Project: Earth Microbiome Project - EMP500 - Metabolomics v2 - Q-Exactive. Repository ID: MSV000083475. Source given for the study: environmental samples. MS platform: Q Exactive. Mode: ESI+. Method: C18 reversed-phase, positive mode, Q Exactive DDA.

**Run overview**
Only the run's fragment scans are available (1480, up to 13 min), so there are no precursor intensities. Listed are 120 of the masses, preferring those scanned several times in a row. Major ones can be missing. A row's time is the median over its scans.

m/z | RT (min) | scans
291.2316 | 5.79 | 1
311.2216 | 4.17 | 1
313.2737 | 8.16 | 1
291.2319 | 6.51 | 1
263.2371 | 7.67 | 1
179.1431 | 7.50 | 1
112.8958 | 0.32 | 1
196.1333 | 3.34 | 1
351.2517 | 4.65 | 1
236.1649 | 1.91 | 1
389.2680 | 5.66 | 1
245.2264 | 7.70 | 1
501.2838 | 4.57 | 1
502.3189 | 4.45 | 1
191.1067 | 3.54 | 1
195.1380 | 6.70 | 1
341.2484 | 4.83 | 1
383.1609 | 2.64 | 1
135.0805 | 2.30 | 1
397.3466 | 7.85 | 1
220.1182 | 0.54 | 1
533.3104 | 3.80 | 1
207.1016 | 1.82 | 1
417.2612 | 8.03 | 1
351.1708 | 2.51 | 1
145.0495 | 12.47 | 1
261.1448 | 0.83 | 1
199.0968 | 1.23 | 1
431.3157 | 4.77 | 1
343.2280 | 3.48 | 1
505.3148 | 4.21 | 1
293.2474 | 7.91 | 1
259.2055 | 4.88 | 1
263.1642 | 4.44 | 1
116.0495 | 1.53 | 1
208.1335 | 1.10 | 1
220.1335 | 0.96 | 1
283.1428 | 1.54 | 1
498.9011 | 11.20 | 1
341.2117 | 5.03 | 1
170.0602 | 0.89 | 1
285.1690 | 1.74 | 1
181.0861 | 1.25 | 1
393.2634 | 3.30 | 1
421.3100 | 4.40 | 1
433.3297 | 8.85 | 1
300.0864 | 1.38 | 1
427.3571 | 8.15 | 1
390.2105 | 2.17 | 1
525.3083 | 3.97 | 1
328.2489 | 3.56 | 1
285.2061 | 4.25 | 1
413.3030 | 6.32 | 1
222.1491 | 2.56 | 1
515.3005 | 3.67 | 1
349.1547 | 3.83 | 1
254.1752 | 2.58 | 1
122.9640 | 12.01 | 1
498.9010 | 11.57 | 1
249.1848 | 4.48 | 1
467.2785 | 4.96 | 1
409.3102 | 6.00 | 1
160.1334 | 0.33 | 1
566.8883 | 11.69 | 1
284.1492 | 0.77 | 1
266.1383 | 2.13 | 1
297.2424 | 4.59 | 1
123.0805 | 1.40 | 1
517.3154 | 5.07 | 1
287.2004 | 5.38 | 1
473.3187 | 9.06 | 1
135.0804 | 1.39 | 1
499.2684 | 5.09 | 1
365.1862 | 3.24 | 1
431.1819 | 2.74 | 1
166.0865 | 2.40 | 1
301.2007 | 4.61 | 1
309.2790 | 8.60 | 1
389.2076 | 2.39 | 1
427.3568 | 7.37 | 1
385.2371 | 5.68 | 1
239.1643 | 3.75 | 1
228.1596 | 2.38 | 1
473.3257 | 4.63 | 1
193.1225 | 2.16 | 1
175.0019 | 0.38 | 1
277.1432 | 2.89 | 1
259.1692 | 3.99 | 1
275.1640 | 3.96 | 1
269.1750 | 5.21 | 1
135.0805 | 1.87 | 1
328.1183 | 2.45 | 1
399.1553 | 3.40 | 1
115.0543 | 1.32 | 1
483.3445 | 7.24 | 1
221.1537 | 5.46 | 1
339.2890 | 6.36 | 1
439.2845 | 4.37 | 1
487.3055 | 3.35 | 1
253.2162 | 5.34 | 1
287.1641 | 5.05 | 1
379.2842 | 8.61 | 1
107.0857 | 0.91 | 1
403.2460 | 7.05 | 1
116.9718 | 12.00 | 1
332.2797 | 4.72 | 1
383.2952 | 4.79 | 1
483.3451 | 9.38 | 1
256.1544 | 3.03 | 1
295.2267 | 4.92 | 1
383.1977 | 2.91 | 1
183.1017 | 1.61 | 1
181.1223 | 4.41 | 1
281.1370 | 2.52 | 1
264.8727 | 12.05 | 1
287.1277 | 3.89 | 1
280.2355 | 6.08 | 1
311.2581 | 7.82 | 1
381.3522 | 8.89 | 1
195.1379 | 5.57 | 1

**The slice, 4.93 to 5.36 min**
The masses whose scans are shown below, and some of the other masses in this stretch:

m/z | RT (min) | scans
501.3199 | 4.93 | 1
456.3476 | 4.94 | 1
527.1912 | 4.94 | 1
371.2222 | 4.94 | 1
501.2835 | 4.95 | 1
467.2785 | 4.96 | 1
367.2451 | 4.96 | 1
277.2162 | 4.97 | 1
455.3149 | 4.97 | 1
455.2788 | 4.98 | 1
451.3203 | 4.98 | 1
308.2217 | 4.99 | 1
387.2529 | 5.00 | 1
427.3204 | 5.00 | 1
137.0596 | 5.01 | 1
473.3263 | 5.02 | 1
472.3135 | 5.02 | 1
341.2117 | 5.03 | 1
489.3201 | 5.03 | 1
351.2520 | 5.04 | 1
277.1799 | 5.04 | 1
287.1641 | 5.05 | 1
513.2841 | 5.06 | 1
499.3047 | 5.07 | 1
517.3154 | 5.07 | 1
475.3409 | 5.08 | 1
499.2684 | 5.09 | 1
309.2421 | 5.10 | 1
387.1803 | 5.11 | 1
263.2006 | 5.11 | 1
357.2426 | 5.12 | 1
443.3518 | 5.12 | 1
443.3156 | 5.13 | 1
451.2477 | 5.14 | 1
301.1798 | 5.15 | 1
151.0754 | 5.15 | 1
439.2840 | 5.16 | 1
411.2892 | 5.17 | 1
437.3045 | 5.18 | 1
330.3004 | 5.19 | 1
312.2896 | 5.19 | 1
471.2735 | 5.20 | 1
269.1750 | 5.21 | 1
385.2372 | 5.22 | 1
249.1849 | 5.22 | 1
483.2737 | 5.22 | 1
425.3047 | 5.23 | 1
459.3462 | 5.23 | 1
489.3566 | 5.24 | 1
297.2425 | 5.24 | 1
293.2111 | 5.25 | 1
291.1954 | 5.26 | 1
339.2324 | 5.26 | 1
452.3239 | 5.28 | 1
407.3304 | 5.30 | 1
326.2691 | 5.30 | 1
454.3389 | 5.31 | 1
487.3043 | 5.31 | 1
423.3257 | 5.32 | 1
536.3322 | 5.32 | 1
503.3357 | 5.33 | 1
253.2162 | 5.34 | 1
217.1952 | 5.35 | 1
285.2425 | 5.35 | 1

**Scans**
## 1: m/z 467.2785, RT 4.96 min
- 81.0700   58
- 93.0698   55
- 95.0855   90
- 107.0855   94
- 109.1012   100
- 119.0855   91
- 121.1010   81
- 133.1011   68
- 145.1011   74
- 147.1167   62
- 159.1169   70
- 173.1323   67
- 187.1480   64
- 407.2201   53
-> Composition C29H39O5+; not identified further.
Annotated peaks: 187.1480: C14H19+ | 119.0855: C9H11+ | 109.1012: C8H13+ | 107.0855: C8H11+ | 95.0855: C7H11+ | 93.0698: C7H9+ | 81.0700: C6H9+

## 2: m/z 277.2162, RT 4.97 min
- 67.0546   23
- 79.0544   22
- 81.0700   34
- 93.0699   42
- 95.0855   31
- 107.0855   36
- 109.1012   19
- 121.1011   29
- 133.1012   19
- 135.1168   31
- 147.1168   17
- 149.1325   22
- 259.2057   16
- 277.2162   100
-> Composition C18H29O2+; not identified further.
Annotated peaks: 277.2162: C18H29O2+ precursor | 259.2057: C18H27O+ | 149.1325: C11H17+ | 109.1012: C8H13+ | 107.0855: C8H11+ | 95.0855: C7H11+ | 93.0699: C7H9+ | 81.0700: C6H9+ | 79.0544: C6H7+ | 67.0546: C5H7+

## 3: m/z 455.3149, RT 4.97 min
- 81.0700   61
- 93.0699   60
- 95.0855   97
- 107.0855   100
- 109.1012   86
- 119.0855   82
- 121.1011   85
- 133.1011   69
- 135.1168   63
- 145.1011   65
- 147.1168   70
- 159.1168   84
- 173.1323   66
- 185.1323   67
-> Composition C29H43O4+; not identified further.
Annotated peaks: 185.1323: C14H17+ | 119.0855: C9H11+ | 109.1012: C8H13+ | 107.0855: C8H11+ | 95.0855: C7H11+ | 93.0699: C7H9+ | 81.0700: C6H9+

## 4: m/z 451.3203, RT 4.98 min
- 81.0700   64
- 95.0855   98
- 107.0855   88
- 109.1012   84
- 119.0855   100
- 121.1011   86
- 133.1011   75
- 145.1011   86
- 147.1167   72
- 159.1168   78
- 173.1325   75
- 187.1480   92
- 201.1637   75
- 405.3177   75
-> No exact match. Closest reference: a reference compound, CC1(C(=O)O)CCC2(C)CCC3(C)C(=C2C1)CC(=O)C1C2(C)CCC(=O)C(C)(C)C2CCC13C ([M+H]+ 469.3312), shifted by -18.0106 (-H2O). 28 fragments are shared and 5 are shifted. Ion formula C30H43O3+. The formula is firmer than the structure.
Annotated peaks: 187.1480: C14H19+ | 119.0855: C9H11+ | 109.1012: C8H13+ | 107.0855: C8H11+ | 95.0855: C7H11+ | 81.0700: C6H9+

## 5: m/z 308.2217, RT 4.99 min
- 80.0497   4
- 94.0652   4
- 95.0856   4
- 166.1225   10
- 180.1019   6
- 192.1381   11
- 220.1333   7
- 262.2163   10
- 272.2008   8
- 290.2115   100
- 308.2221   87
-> Composition C18H30NO3+; not identified further.
Annotated peaks: 308.2221: C18H30NO3+ precursor | 290.2115: C18H28NO2+ | 272.2008: C18H26NO+ | 262.2163: C17H28NO+ | 220.1333: C13H18NO2+ | 192.1381: C12H18NO+ | 180.1019: C10H14NO2+ | 166.1225: C10H16NO+ | 95.0856: C7H11+ | 94.0652: C6H8N+ | 80.0497: C5H6N+

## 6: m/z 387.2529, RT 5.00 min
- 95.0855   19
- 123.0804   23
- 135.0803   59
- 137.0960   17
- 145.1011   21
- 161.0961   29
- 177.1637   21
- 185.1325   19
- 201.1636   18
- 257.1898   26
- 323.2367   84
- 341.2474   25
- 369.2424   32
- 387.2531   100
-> Composition C24H35O4+; not identified further.
Annotated peaks: 387.2531: C24H35O4+ precursor | 369.2424: C24H33O3+ | 341.2474: C23H33O2+ | 323.2367: C23H31O+ | 257.1898: C18H25O+ | 201.1636: C15H21+ | 185.1325: C14H17+ | 177.1637: C13H21+ | 161.0961: C11H13O+ | 137.0960: C9H13O+ | 95.0855: C7H11+

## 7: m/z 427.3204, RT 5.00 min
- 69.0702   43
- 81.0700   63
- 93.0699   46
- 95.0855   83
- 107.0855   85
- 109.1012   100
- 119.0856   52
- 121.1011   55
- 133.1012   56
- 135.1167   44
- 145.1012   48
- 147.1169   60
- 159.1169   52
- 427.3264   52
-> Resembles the [M+H-H2O]+ spectrum of enoxolone (CC1(C(=O)O)CCC2(C)CCC3(C)C(=CC(=O)C4C5(C)CCC(O)C(C)(C)C5CCC43C)C2C1, m/z 453.3363); the precursor differs by -C2H2. (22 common, 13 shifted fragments) Ion formula C28H43O3+. The formula is firmer than the structure.
Annotated peaks: 119.0856: C9H11+ | 109.1012: C8H13+ | 107.0855: C8H11+ | 95.0855: C7H11+ | 93.0699: C7H9+ | 81.0700: C6H9+ | 69.0702: C5H9+

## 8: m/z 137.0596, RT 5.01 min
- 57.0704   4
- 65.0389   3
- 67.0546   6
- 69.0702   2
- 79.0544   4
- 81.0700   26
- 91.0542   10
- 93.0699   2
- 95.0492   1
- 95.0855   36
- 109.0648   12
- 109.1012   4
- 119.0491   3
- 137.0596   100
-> Composition C8H9O2+; not identified further.
Annotated peaks: 137.0596: C8H9O2+ precursor | 119.0491: C8H7O+ | 109.0648: C7H9O+ | 95.0492: C6H7O+ | 93.0699: C7H9+ | 91.0542: C7H7+ | 81.0700: C6H9+ | 79.0544: C6H7+ | 67.0546: C5H7+ | 65.0389: C5H5+

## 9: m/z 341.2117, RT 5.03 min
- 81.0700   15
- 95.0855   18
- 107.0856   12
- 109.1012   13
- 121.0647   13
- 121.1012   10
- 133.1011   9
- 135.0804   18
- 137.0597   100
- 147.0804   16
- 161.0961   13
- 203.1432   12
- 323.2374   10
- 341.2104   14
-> Composition C22H29O3+; not identified further.
Annotated peaks: 341.2104: C22H29O3+ precursor | 203.1432: C14H19O+ | 161.0961: C11H13O+ | 147.0804: C10H11O+ | 137.0597: C8H9O2+ | 121.0647: C8H9O+ | 109.1012: C8H13+ | 107.0856: C8H11+ | 95.0855: C7H11+ | 81.0700: C6H9+

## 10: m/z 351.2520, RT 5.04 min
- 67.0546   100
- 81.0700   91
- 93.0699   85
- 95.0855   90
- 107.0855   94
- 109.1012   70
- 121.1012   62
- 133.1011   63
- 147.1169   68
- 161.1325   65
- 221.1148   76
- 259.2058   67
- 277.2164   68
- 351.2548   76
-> Composition C21H35O4+; not identified further.
Annotated peaks: 351.2548: C21H35O4+ precursor | 277.2164: C18H29O2+ | 259.2058: C18H27O+ | 109.1012: C8H13+ | 107.0855: C8H11+ | 95.0855: C7H11+ | 93.0699: C7H9+ | 81.0700: C6H9+ | 67.0546: C5H7+

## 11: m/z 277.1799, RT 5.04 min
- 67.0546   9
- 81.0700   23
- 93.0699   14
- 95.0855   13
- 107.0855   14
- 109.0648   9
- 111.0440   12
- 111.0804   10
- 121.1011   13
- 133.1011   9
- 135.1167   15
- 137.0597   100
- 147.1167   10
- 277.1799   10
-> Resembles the [M+H]+ spectrum of 4,4a-Dimethyl-6-prop-1-en-2-yl-1,3,4,5,6,7-hexahydronaphthalen-2-one (C=C(C)C1CC=C2CC(=O)CC(C)C2(C)C1, m/z 219.1743); the precursor differs by +C2H2O2. (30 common, 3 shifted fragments) Likely C17H24O3, observed as [M+H]+. The formula is firmer than the structure.
Annotated peaks: 277.1799: C17H25O3+ precursor | 137.0597: C8H9O2+ | 111.0804: C7H11O+ | 111.0440: C6H7O2+ | 109.0648: C7H9O+ | 107.0855: C8H11+ | 95.0855: C7H11+ | 93.0699: C7H9+ | 81.0700: C6H9+ | 67.0546: C5H7+

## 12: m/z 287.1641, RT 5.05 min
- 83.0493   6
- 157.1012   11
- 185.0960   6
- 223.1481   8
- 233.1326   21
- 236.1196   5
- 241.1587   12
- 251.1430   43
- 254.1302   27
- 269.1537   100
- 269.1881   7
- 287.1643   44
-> Composition C18H23O3+; not identified further.
Annotated peaks: 287.1643: C18H23O3+ precursor | 269.1537: C18H21O2+ | 254.1302: C17H18O2+• | 251.1430: C18H19O+ | 241.1587: C17H21O+ | 233.1326: C18H17+ | 223.1481: C17H19+ | 185.0960: C13H13O+ | 83.0493: C5H7O+

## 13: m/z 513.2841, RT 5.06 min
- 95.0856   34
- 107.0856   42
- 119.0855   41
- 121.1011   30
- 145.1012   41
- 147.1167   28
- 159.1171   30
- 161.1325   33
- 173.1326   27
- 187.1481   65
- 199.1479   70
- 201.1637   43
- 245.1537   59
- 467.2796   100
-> Tentative composition C30H41O7+.
Annotated peaks: 467.2796: C29H39O5+ | 245.1537: C16H21O2+ | 201.1637: C15H21+ | 199.1479: C15H19+ | 187.1481: C14H19+ | 119.0855: C9H11+ | 107.0856: C8H11+ | 95.0856: C7H11+

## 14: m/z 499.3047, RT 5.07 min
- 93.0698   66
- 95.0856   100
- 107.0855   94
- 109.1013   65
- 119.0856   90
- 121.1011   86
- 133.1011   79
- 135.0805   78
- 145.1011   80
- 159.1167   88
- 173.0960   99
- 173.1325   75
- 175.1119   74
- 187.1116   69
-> Composition C30H43O6+; not identified further.
Annotated peaks: 187.1116: C13H15O+ | 175.1119: C12H15O+ | 173.0960: C12H13O+ | 119.0856: C9H11+ | 109.1013: C8H13+ | 107.0855: C8H11+ | 95.0856: C7H11+ | 93.0698: C7H9+

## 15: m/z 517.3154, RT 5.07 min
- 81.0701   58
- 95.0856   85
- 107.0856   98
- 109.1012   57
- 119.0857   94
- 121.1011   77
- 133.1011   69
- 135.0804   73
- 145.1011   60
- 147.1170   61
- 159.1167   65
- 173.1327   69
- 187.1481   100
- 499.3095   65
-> Likely formula C30H44O7 ([M+H]+, ion C30H45O7+).
Annotated peaks: 187.1481: C14H19+ | 119.0857: C9H11+ | 109.1012: C8H13+ | 107.0856: C8H11+ | 95.0856: C7H11+ | 81.0701: C6H9+

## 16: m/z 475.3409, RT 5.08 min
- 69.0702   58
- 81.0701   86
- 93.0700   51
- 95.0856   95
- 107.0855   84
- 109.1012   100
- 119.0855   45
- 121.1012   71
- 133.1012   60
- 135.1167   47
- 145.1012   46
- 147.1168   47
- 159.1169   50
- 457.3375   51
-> Tentative composition C29H47O5+.
Annotated peaks: 119.0855: C9H11+ | 109.1012: C8H13+ | 107.0855: C8H11+ | 95.0856: C7H11+ | 93.0700: C7H9+ | 81.0701: C6H9+ | 69.0702: C5H9+

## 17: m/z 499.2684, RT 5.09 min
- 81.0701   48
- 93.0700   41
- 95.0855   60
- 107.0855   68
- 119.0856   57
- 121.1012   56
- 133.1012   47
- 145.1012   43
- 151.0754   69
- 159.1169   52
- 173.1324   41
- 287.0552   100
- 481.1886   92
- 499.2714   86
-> Low-mass fragments fit 119.0856 C9H11+, 107.0855 C8H11+, 95.0855 C7H11+, 93.0700 C7H9+, 81.0701 C6H9+. No formula scored well. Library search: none.

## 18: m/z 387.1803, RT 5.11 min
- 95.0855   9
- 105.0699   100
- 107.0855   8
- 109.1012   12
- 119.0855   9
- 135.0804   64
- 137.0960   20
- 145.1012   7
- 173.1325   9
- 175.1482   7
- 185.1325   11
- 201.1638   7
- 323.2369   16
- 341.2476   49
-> Tentative composition C22H27O6+.
Annotated peaks: 201.1638: C15H21+ | 185.1325: C14H17+ | 175.1482: C13H19+ | 137.0960: C9H13O+ | 119.0855: C9H11+ | 109.1012: C8H13+ | 107.0855: C8H11+ | 105.0699: C8H9+ | 95.0855: C7H11+

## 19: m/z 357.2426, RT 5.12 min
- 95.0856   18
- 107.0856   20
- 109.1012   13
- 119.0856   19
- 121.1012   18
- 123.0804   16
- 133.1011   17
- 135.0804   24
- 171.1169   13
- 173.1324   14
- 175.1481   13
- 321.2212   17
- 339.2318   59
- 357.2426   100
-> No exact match. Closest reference: 7-hydroxy-10-(hydroxymethyl)-4,8,11,15-tetramethylbicyclo[11.2.0]pentadeca-4,8,14-trien-6-one, CC1=CC(=O)C(O)C(C)=CC(CO)C(C)CC2C=C(C)C2CC1 ([M+H-H2O]+ 301.2162), shifted by +56.0262 (+C3H4O). (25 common, 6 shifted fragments) Ion formula C23H33O3+. The link is tentative.
Annotated peaks: 357.2426: C23H33O3+ precursor | 339.2318: C23H31O2+ | 321.2212: C23H29O+ | 175.1481: C13H19+ | 171.1169: C13H15+ | 119.0856: C9H11+ | 109.1012: C8H13+ | 107.0856: C8H11+ | 95.0856: C7H11+

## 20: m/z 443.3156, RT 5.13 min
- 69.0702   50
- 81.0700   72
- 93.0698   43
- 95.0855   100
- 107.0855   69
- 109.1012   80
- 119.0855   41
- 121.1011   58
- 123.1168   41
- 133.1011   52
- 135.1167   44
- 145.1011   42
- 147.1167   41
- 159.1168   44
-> Composition C28H43O4+; not identified further.
Annotated peaks: 119.0855: C9H11+ | 109.1012: C8H13+ | 107.0855: C8H11+ | 95.0855: C7H11+ | 93.0698: C7H9+ | 81.0700: C6H9+ | 69.0702: C5H9+

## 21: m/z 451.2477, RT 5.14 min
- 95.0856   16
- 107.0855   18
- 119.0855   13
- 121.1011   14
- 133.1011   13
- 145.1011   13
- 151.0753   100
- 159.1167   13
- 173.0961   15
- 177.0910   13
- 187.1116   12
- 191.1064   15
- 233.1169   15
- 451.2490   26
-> Tentative composition C28H35O5+.
Annotated peaks: 451.2490: C28H35O5+ precursor | 233.1169: C14H17O3+ | 191.1064: C12H15O2+ | 187.1116: C13H15O+ | 177.0910: C11H13O2+ | 173.0961: C12H13O+ | 151.0753: C9H11O2+ | 119.0855: C9H11+ | 107.0855: C8H11+ | 95.0856: C7H11+
Chance of each structure for C28H36O6 [M+H-H2O]+: 4-Dehydrowithaferin A, CC1=C(CO)C(=O)OC(C(C)C2CCC3C4CC5OC56C(=O)C=CC(=O)C6(C)C4CCC23C)C1 (0.19) | none of these (0.81)

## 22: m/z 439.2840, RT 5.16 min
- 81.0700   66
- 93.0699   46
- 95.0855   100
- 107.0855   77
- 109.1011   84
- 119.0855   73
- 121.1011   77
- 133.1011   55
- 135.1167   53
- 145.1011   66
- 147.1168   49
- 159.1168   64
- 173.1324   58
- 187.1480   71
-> Composition C28H39O4+; not identified further.
Annotated peaks: 187.1480: C14H19+ | 119.0855: C9H11+ | 109.1011: C8H13+ | 107.0855: C8H11+ | 95.0855: C7H11+ | 93.0699: C7H9+ | 81.0700: C6H9+

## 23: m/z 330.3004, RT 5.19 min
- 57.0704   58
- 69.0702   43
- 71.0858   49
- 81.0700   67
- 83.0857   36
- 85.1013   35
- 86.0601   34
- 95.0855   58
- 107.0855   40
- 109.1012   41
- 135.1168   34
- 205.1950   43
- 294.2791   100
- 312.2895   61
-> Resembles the [M+H]+ spectrum of SPB 17:1;O2 (m/z 286.2741); the precursor differs by +C2H4O. 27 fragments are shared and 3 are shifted. Ion C19H40NO3+, neutral C19H39NO3. The link is tentative.
Annotated peaks: 312.2895: C19H38NO2+ | 294.2791: C19H36NO+ | 109.1012: C8H13+ | 107.0855: C8H11+ | 95.0855: C7H11+ | 86.0601: C4H8NO+ | 85.1013: C6H13+ | 83.0857: C6H11+ | 81.0700: C6H9+ | 71.0858: C5H11+ | 69.0702: C5H9+ | 57.0704: C4H9+

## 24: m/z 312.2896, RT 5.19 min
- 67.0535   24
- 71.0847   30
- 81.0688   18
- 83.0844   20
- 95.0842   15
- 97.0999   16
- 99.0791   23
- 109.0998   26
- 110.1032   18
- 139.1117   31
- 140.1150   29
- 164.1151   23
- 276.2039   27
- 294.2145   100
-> Appears at about the same time as scan 23, and the two masses fit one molecule, C19H39NO3, as [M+H]+ there and [M+H-H2O]+ here. The ion is then C19H38NO2+.

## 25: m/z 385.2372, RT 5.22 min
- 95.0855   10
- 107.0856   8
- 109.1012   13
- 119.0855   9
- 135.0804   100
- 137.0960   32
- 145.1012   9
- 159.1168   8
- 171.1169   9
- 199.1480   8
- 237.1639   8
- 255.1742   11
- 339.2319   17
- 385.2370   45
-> Composition C24H33O4+; not identified further.
Annotated peaks: 385.2370: C24H33O4+ precursor | 339.2319: C23H31O2+ | 255.1742: C18H23O+ | 237.1639: C18H21+ | 199.1480: C15H19+ | 171.1169: C13H15+ | 137.0960: C9H13O+ | 119.0855: C9H11+ | 109.1012: C8H13+ | 107.0856: C8H11+ | 95.0855: C7H11+

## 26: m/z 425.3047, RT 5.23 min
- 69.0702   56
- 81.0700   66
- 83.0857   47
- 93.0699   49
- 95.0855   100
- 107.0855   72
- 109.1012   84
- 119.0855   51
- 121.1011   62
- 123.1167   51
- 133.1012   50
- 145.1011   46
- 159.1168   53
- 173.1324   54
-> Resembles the [M+H-H2O]+ spectrum of enoxolone (CC1(C(=O)O)CCC2(C)CCC3(C)C(=CC(=O)C4C5(C)CCC(O)C(C)(C)C5CCC43C)C2C1, m/z 453.3363); the precursor differs by -C2H4. 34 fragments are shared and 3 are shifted. Ion formula C28H41O3+. Treat the relationship as a lead only.
Annotated peaks: 119.0855: C9H11+ | 109.1012: C8H13+ | 107.0855: C8H11+ | 95.0855: C7H11+ | 93.0699: C7H9+ | 83.0857: C6H11+ | 81.0700: C6H9+ | 69.0702: C5H9+

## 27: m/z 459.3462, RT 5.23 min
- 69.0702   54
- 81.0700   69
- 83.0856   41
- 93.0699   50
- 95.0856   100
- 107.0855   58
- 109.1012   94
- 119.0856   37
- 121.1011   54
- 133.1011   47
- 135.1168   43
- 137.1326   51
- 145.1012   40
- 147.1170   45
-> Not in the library, but it fragments like Ergosterol peroxide (CC(C)C(C)C=CC(C)C1CCC2C1(C)CCC1C23C=CC2(CC(O)CCC12C)OO3) offset by +30.0106 = +CH2O. 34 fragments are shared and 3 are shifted. So [M+H]+ of C29H46O4. The formula is firmer than the structure.
Annotated peaks: 137.1326: C10H17+ | 119.0856: C9H11+ | 109.1012: C8H13+ | 107.0855: C8H11+ | 95.0856: C7H11+ | 93.0699: C7H9+ | 83.0856: C6H11+ | 81.0700: C6H9+ | 69.0702: C5H9+

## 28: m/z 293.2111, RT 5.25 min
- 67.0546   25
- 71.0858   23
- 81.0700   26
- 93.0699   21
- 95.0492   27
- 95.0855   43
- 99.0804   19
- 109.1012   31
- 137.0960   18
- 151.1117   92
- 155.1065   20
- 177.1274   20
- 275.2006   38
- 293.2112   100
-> Composition C18H29O3+; not identified further.
Annotated peaks: 293.2112: C18H29O3+ precursor | 275.2006: C18H27O2+ | 177.1274: C12H17O+ | 155.1065: C9H15O2+ | 151.1117: C10H15O+ | 137.0960: C9H13O+ | 109.1012: C8H13+ | 99.0804: C6H11O+ | 95.0855: C7H11+ | 95.0492: C6H7O+ | 93.0699: C7H9+ | 81.0700: C6H9+ | 71.0858: C5H11+ | 67.0546: C5H7+

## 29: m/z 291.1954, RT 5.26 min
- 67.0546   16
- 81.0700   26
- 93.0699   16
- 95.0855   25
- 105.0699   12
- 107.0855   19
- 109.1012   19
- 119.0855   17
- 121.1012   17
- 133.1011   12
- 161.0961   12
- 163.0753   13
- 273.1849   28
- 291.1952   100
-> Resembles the [M+H-2H2O]+ spectrum of FA 18:2;O3 (m/z 293.2111); the precursor differs by -H2. 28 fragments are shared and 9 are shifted. That gives C18H27O3+. Treat the relationship as a lead only.
Annotated peaks: 291.1952: C18H27O3+ precursor | 273.1849: C18H25O2+ | 161.0961: C11H13O+ | 119.0855: C9H11+ | 109.1012: C8H13+ | 107.0855: C8H11+ | 105.0699: C8H9+ | 95.0855: C7H11+ | 93.0699: C7H9+ | 81.0700: C6H9+ | 67.0546: C5H7+

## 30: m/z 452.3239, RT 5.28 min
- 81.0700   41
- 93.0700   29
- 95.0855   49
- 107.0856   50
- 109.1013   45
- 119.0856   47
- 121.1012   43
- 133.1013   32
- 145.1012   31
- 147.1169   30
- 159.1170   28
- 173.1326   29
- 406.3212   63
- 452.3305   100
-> Composition C30H43O3+; not identified further. What was isolated is the M+1 isotope of that ion.

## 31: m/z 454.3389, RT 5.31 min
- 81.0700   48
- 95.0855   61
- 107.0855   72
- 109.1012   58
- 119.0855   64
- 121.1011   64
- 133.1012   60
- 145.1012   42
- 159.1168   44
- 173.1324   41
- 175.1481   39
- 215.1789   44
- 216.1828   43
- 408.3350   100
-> Likely formula C30H46O4 ([M+H-H2O]+, ion C30H45O3+). What was isolated is the M+1 isotope of that ion.

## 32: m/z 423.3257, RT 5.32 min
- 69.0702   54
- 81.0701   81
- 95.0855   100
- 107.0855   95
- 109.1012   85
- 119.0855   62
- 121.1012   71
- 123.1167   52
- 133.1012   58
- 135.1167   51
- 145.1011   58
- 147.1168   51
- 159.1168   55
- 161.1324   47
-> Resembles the [M+H-H2O]+ spectrum of enoxolone (CC1(C(=O)O)CCC2(C)CCC3(C)C(=CC(=O)C4C5(C)CCC(O)C(C)(C)C5CCC43C)C2C1, m/z 453.3363); the precursor differs by -CH2O. (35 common, 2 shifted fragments) Ion formula C29H43O2+. Treat the relationship as a lead only.
Annotated peaks: 119.0855: C9H11+ | 109.1012: C8H13+ | 107.0855: C8H11+ | 95.0855: C7H11+ | 81.0701: C6H9+ | 69.0702: C5H9+

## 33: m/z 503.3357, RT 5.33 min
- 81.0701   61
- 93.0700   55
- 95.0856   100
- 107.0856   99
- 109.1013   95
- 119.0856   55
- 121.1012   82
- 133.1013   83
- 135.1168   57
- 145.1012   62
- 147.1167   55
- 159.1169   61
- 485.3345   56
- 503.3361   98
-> Composition C30H47O6+; not identified further.
Annotated peaks: 503.3361: C30H47O6+ precursor | 119.0856: C9H11+ | 109.1013: C8H13+ | 107.0856: C8H11+ | 95.0856: C7H11+ | 93.0700: C7H9+ | 81.0701: C6H9+

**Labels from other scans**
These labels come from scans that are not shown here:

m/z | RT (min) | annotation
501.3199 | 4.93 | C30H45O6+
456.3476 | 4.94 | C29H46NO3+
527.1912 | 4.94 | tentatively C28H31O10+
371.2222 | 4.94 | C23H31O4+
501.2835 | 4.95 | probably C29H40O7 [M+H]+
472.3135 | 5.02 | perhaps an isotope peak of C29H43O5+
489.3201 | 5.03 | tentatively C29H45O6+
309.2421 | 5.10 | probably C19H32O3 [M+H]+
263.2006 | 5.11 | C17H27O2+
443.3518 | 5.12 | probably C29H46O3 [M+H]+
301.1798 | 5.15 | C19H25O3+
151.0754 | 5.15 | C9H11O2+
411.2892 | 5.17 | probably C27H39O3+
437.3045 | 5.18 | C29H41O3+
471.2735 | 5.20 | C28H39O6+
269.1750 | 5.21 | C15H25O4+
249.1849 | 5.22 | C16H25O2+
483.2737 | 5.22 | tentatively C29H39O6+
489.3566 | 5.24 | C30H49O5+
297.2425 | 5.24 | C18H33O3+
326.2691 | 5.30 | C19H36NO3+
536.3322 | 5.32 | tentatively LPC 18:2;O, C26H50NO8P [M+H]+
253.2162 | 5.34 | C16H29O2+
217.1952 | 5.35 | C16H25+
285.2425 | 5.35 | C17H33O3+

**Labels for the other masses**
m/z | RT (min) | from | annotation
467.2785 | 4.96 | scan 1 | C29H39O5+
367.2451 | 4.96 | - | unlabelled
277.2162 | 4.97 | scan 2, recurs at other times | C18H29O2+ (perhaps background, or a peak's tail)
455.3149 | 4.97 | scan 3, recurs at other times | C29H43O4+ (perhaps background, or a peak's tail)
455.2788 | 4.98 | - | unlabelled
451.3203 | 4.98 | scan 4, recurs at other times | C30H43O3+ (perhaps background, or a peak's tail)
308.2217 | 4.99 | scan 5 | C18H30NO3+
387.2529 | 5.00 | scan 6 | C24H35O4+
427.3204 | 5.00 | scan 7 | C28H43O3+
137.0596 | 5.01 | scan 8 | C8H9O2+
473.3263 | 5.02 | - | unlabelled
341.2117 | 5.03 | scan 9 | C22H29O3+
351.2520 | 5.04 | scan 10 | C21H35O4+
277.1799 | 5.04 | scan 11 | probably C17H24O3 [M+H]+
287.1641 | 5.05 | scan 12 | C18H23O3+
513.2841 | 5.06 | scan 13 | tentatively C30H41O7+
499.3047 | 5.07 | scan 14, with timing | probably [M+H-H2O]+ of the molecule that gives 517.3154 (C30H44O7)
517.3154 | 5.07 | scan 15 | probably C30H44O7 [M+H]+
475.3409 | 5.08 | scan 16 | tentatively C29H47O5+
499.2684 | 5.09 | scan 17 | unlabelled
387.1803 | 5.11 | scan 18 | tentatively C22H27O6+
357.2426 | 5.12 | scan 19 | C23H33O3+
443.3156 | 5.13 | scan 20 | C28H43O4+
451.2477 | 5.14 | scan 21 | tentatively C28H35O5+
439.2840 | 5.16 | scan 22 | C28H39O4+
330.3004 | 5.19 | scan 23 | probably C19H39NO3 [M+H]+
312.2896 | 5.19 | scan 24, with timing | probably [M+H-H2O]+ of the molecule that gives 330.3004 (C19H39NO3)
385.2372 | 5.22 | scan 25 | C24H33O4+
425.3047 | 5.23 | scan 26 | C28H41O3+
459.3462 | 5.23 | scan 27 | probably C29H46O4 [M+H]+
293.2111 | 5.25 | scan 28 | C18H29O3+
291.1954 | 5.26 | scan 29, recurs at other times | C18H27O3+ (perhaps background, or a peak's tail)
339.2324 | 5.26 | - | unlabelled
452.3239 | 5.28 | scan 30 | perhaps an isotope peak of C30H43O3+
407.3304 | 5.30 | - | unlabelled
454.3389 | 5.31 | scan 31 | perhaps an isotope peak of C30H45O3+
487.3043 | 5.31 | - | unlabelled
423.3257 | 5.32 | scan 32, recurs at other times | C29H43O2+ (perhaps background, or a peak's tail)
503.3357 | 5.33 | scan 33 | C30H47O6+

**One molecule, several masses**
- At 5.07 min, 2 masses probably come from one molecule, C30H44O7: 517.3154 [M+H]+ and 499.3047 [M+H-H2O]+.
- At 5.19 min, 2 masses probably come from one molecule, C19H39NO3: 330.3004 [M+H]+ and 312.2896 [M+H-H2O]+.